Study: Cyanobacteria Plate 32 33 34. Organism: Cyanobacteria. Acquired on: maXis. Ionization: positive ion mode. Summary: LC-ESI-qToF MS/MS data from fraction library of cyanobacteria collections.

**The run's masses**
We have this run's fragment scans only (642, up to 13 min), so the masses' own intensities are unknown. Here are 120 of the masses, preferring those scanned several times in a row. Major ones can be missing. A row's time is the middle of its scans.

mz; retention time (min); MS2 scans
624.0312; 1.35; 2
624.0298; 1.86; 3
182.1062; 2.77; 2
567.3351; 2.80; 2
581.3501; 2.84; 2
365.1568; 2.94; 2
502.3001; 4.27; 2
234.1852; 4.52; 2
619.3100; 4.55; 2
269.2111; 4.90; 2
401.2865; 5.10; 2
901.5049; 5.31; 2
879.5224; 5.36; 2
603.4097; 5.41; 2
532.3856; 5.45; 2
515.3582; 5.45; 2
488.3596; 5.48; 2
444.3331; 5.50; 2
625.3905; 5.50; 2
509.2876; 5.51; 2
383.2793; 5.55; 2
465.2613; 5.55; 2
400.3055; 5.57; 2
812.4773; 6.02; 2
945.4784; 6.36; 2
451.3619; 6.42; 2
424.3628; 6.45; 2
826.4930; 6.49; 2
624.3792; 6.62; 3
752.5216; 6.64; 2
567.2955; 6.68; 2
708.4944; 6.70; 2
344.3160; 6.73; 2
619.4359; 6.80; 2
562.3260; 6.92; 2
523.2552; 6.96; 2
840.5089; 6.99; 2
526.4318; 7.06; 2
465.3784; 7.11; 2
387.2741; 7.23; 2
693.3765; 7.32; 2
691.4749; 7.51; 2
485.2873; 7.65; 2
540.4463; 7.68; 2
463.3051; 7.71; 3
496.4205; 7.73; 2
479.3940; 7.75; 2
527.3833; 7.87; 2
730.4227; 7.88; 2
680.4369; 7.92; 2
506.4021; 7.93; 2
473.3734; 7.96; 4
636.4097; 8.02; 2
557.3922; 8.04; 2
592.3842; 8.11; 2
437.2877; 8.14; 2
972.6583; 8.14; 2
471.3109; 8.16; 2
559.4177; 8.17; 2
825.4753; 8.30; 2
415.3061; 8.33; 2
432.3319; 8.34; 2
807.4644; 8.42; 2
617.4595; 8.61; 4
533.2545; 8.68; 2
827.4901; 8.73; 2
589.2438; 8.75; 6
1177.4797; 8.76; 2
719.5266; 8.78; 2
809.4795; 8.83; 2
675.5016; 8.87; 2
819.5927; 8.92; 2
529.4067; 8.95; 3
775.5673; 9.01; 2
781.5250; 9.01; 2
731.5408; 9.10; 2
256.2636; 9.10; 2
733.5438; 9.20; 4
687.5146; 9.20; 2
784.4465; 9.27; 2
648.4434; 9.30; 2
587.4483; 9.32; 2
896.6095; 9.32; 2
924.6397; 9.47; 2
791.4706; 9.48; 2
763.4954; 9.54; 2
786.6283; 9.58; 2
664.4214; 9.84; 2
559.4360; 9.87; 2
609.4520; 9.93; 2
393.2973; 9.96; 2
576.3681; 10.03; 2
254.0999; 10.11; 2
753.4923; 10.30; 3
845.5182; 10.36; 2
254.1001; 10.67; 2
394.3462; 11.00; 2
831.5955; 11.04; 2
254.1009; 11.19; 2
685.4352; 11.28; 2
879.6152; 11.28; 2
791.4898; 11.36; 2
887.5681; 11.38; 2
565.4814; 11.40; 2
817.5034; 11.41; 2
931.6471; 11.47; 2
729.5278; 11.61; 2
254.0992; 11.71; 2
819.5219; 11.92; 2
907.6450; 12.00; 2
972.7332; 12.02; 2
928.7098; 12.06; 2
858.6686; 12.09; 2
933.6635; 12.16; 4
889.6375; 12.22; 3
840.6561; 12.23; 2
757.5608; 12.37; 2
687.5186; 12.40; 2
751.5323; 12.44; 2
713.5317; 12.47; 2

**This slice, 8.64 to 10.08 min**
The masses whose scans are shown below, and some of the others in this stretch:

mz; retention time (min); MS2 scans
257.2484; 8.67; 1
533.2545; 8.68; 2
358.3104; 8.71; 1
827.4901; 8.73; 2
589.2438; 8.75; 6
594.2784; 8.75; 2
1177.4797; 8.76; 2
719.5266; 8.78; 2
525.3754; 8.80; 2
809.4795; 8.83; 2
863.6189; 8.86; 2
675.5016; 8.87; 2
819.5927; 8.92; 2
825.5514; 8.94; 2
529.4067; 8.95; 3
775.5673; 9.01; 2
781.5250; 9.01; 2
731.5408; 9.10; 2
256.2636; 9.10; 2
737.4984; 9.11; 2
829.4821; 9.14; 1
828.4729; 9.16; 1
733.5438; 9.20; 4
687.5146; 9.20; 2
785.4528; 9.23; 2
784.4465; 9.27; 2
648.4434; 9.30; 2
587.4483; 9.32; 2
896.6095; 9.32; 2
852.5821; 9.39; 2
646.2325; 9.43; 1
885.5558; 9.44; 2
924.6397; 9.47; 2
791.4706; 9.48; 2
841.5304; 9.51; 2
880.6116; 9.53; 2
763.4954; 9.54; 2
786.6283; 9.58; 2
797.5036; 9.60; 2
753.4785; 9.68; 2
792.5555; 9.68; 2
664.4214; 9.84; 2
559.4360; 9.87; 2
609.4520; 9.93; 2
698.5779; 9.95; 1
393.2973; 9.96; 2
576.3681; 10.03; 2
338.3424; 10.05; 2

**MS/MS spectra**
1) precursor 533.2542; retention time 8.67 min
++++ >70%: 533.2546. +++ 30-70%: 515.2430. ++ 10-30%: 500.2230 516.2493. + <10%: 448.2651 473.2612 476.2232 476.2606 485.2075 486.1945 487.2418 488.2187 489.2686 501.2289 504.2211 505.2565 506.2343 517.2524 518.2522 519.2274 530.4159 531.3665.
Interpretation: Ion formula probably C33H33N4O3+. Estimated probability 0.60.
Fragment ions: 476.2232 C32H30NO3+ (CH3N3 lost); 485.2075 C32H27N3O2+•; 486.1945 C32H26N2O3+•; 500.2230 C32H28N4O2+•; 505.2565 C32H33N4O2+ (CO lost); 506.2343 C31H30N4O3+•; 515.2430 C33H31N4O2+ (H2O lost); 533.2546 C33H33N4O3+ precursor

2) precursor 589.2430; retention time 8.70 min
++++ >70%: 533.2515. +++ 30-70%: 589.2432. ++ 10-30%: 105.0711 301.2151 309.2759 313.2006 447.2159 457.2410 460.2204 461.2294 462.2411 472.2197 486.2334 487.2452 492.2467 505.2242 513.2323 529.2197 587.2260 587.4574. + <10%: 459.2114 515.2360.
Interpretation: Ion formula probably C35H33N4O5+. This scan alone may not settle the call.

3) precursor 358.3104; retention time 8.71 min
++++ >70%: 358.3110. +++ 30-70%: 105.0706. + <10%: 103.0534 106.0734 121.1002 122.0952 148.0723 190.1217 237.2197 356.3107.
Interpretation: Composition C24H40NO+; not identified further. Estimated probability 1.00.
Fragment ions: 103.0534 C8H7+; 105.0706 C8H9+; 121.1002 C9H13+; 190.1217 C12H16NO+ (C12H24 lost); 237.2197 C16H29O+ (C8H11N lost); 358.3110 C24H40NO+ precursor

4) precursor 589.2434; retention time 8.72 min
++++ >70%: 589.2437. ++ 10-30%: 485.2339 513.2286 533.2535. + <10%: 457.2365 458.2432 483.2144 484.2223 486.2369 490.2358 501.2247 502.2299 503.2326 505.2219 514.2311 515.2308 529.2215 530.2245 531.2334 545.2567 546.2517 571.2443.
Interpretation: Likely C=CC1=C(C)c2cc3[nH]c(cc4nc(c5c6[nH]c(cc1n2)c(C)c6C(=O)C5C(O)OC)C(C=CC(=O)O)=C4C)c(C)c3C=C (C35H32N4O5, [M+H]+). Estimated probability 0.70.
Fragment ions: 458.2432 C31H30N4+•; 484.2223 C29H30N3O4+ (C6H3NO lost); 490.2358 C33H32NO3+ (C2HN3O2 lost); 505.2219 C31H29N4O3+ (C4H4O2 lost); 513.2286 C33H29N4O2+ (C2H4O3 lost); 529.2215 C33H29N4O3+ (C2H4O2 lost); 533.2535 C33H33N4O3+ (C2O2 lost); 545.2567 C34H33N4O3+ (CO2 lost); 589.2437 C35H33N4O5+ precursor
Ranked candidates for C35H32N4O5 [M+H]+: C=CC1=C(C)c2cc3[nH]c(cc4nc(c5c6[nH]c(cc1n2)c(C)c6C(=O)C5C(O)OC)C(C=CC(=O)O)=C4C)c(C)c3C=C, p=0.70; none of these, p=0.30

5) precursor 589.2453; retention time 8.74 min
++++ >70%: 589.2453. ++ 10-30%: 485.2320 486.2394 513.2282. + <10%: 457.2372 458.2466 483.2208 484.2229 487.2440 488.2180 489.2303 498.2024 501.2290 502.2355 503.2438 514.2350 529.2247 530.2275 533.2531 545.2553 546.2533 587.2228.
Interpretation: Likely C=CC1=C(C)c2cc3[nH]c(cc4nc(c5c6[nH]c(cc1n2)c(C)c6C(=O)C5C(O)OC)C(C=CC(=O)O)=C4C)c(C)c3C=C (C35H32N4O5, [M+H]+). Estimated probability 0.70.
Fragment ions: 458.2466 C33H32NO+ (C2HN3O4 lost); 483.2208 C32H27N4O+ (C3H6O4 lost); 484.2229 C29H30N3O4+ (C6H3NO lost); 489.2303 C31H29N4O2+ (C4H4O3 lost); 498.2024 C29H28N3O5+ (C6H5N lost); 501.2290 C32H29N4O2+ (C3H4O3 lost); 503.2438 C32H31N4O2+ (C3H2O3 lost); 513.2282 C33H29N4O2+ (C2H4O3 lost); 529.2247 C33H29N4O3+ (C2H4O2 lost); 530.2275 C33H30N4O3+•; 533.2531 C33H33N4O3+ (C2O2 lost); 545.2553 C34H33N4O3+ (CO2 lost); 589.2453 C35H33N4O5+ precursor
Ranked candidates for C35H32N4O5 [M+H]+: C=CC1=C(C)c2cc3[nH]c(cc4nc(c5c6[nH]c(cc1n2)c(C)c6C(=O)C5C(O)OC)C(C=CC(=O)O)=C4C)c(C)c3C=C, p=0.70; none of these, p=0.30

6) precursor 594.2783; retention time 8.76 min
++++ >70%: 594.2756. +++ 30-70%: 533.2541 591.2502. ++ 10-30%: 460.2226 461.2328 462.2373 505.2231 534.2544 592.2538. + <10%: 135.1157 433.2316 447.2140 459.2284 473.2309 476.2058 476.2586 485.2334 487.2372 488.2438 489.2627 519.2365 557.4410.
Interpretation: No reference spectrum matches. No formula scored well. Neutral losses: C2H4O2 to 534.2544, C5H8O4 to 462.2373.

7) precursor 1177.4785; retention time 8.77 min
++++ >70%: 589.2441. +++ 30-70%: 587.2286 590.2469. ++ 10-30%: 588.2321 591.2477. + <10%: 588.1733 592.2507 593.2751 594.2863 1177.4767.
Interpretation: Comes out with scan 4, and together they fit one molecule, C35H32N4O5, as [M+H]+ there and [2M+H]+ here. That would make the ion C70H65N8O10+.

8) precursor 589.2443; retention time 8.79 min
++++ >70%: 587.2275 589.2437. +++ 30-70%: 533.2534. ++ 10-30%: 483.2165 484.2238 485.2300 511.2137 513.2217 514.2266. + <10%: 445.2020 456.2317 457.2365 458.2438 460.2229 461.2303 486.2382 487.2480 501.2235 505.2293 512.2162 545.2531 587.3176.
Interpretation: C35H33N4O5+; most likely C35H32N4O5 as [M+H]+. No structure assigned.

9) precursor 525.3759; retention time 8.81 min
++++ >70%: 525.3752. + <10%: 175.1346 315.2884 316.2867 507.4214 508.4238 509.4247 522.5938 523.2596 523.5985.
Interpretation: Ion formula probably C28H54NaO7+. This scan alone may not settle the call.

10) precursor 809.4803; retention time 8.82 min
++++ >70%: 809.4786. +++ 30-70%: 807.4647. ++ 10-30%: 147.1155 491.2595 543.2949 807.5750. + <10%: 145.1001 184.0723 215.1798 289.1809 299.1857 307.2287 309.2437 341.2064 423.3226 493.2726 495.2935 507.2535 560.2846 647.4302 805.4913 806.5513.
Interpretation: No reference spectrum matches. No formula scored well. Neutral losses: C6H10O5 to 647.4302.

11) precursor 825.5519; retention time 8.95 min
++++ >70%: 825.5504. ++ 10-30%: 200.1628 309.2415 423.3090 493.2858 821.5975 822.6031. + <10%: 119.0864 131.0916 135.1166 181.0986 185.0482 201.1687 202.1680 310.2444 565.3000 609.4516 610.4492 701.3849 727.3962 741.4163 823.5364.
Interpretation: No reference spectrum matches. No formula scored well. By mass alone: 135.1166 C10H15+, 119.0864 C9H11+.

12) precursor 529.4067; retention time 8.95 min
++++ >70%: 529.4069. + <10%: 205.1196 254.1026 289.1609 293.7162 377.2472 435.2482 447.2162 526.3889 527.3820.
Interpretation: Ion formula probably C28H58NaO7+. This ion alone may not settle the call.

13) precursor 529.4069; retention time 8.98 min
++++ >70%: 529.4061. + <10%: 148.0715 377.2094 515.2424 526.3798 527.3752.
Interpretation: Ion formula probably C28H58NaO7+. This ion alone may not settle the call.

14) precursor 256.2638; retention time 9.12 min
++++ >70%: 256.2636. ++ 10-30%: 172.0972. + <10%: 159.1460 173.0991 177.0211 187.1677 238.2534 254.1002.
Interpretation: Ion formula probably C16H34NO+.

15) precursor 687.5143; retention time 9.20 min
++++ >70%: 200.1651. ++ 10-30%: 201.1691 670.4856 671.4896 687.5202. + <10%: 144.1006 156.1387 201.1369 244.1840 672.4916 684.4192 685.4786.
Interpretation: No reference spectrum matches. No formula scored well. Neutral losses: NH3 to 670.4856. By mass alone: 156.1387 C9H18NO+.

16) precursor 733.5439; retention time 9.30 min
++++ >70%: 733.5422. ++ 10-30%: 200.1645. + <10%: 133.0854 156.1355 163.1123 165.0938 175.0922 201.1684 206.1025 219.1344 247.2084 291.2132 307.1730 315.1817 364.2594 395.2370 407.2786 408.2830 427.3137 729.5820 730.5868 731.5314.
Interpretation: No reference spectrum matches. No formula scored well. By mass alone: 163.1123 C11H15O+.

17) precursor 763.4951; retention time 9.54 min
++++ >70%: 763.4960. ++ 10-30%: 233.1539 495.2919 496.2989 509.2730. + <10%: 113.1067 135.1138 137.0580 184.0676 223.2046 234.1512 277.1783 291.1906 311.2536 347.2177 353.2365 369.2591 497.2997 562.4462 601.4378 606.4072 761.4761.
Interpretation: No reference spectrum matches. No formula scored well. Neutral losses: C6H10O5 to 601.4378. By mass alone: 113.1067 C6H13N2+.

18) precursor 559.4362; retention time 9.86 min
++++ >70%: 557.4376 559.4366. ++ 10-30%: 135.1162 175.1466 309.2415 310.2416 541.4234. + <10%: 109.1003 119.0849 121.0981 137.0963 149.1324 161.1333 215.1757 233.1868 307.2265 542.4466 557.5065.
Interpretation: Ion formula probably C35H59O5+.

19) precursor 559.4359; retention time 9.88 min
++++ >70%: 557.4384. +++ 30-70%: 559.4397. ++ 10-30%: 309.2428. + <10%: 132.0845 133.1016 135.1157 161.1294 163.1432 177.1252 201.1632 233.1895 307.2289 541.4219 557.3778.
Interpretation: Ion formula probably C35H59O5+. Much of the strong signal is not assigned to this ion.

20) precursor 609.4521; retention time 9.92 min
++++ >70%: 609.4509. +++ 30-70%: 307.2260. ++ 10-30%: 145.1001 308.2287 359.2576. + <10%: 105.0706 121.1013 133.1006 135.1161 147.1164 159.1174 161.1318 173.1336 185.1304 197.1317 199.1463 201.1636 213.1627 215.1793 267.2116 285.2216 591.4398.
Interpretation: Ion formula probably C39H61O5+.
Fragment ions: 105.0706 C8H9+; 121.1013 C9H13+; 133.1006 C10H13+; 135.1161 C10H15+; 145.1001 C11H13+; 147.1164 C11H15+; 159.1174 C12H15+; 161.1318 C12H17+; 197.1317 C15H17+; 201.1636 C15H21+; 213.1627 C16H21+; 215.1793 C16H23+; 267.2116 C20H27+; 285.2216 C20H29O+; 307.2260 C19H31O3+; 359.2576 C23H35O3+; 591.4398 C39H59O4+ (H2O lost); 609.4509 C39H61O5+ precursor

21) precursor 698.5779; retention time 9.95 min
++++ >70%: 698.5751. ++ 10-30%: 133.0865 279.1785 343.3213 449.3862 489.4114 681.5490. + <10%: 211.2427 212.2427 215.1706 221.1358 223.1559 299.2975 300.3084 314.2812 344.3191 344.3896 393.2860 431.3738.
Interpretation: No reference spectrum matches. No formula scored well. Neutral losses: NH3 to 681.5490. By mass alone: 133.0865 C6H13O3+. Possible markers: 133.0865 (polyethylene glycol unit).

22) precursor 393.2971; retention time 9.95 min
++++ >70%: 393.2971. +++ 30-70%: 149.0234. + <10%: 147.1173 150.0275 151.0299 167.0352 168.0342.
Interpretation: C22H42NaO4+; most likely C22H42O4 as [M+Na]+. No structure assigned.

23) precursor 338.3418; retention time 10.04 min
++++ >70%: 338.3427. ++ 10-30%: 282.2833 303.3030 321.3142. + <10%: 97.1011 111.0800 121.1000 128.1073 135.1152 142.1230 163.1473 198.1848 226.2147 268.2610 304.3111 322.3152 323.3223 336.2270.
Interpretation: Tentatively the lipid FA 22:1 amide (C22H43NO, [M+H]+). Estimated probability 0.54.
Fragment ions: 97.1011 C7H13+; 111.0800 C7H11O+; 121.1000 C9H13+; 128.1073 C7H14NO+; 142.1230 C8H16NO+ (C14H28 lost); 163.1473 C12H19+; 198.1848 C12H24NO+ (C10H20 lost); 303.3030 C22H39+ (H2O + NH3 lost); 321.3142 C22H41O+ (NH3 lost); 338.3427 C22H44NO+ precursor

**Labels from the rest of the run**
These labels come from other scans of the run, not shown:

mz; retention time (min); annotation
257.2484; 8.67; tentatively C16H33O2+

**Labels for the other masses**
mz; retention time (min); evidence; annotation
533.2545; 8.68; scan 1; tentatively C33H33N4O3+
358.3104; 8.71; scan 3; C24H40NO+
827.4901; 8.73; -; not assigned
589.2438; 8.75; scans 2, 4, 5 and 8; likely C=CC1=C(C)c2cc3[nH]c(cc4nc(c5c6[nH]c(cc1n2)c(C)c6C(=O)C5C(O)OC)C(C=CC(=O)O)=C4C)c(C)c3C=C, C35H32N4O5 [M+H]+
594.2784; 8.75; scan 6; not assigned
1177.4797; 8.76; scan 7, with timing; probably [2M+H]+ of the molecule that gives 589.2438 (C35H32N4O5)
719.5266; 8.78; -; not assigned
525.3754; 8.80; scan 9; tentatively C28H54NaO7+
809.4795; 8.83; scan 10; not assigned
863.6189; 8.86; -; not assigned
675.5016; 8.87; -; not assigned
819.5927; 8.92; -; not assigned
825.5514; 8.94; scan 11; not assigned
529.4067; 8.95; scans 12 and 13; tentatively C28H58NaO7+
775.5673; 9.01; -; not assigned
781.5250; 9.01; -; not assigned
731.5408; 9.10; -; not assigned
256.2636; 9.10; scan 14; tentatively C16H34NO+
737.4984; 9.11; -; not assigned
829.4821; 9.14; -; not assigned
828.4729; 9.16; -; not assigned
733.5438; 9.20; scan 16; not assigned
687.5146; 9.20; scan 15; not assigned
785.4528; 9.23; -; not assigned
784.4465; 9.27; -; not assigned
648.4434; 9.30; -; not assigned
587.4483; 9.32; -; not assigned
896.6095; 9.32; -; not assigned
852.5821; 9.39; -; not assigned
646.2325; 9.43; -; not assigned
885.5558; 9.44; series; likely an ethoxylated polymer, in a series with steps of C2H4O
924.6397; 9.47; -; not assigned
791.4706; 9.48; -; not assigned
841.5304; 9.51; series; likely an ethoxylated polymer, in a series with steps of C2H4O
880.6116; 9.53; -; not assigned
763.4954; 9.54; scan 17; not assigned
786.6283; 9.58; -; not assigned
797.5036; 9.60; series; likely an ethoxylated polymer, in a series with steps of C2H4O
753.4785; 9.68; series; likely an ethoxylated polymer, in a series with steps of C2H4O
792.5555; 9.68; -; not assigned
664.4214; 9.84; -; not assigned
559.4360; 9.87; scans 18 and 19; tentatively C35H59O5+
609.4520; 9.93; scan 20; tentatively C39H61O5+
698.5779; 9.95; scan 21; not assigned
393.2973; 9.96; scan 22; probably C22H42O4 [M+Na]+
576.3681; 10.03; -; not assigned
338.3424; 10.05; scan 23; tentatively FA 22:1 amide, C22H43NO [M+H]+, usually a lab contaminant

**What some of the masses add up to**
- At 8.75 min, 2 masses probably come from one molecule, likely C=CC1=C(C)c2cc3[nH]c(cc4nc(c5c6[nH]c(cc1n2)c(C)c6C(=O)C5C(O)OC)C(C=CC(=O)O)=C4C)c(C)c3C=C (C35H32N4O5): 589.2438 [M+H]+ and 1177.4797 [2M+H]+.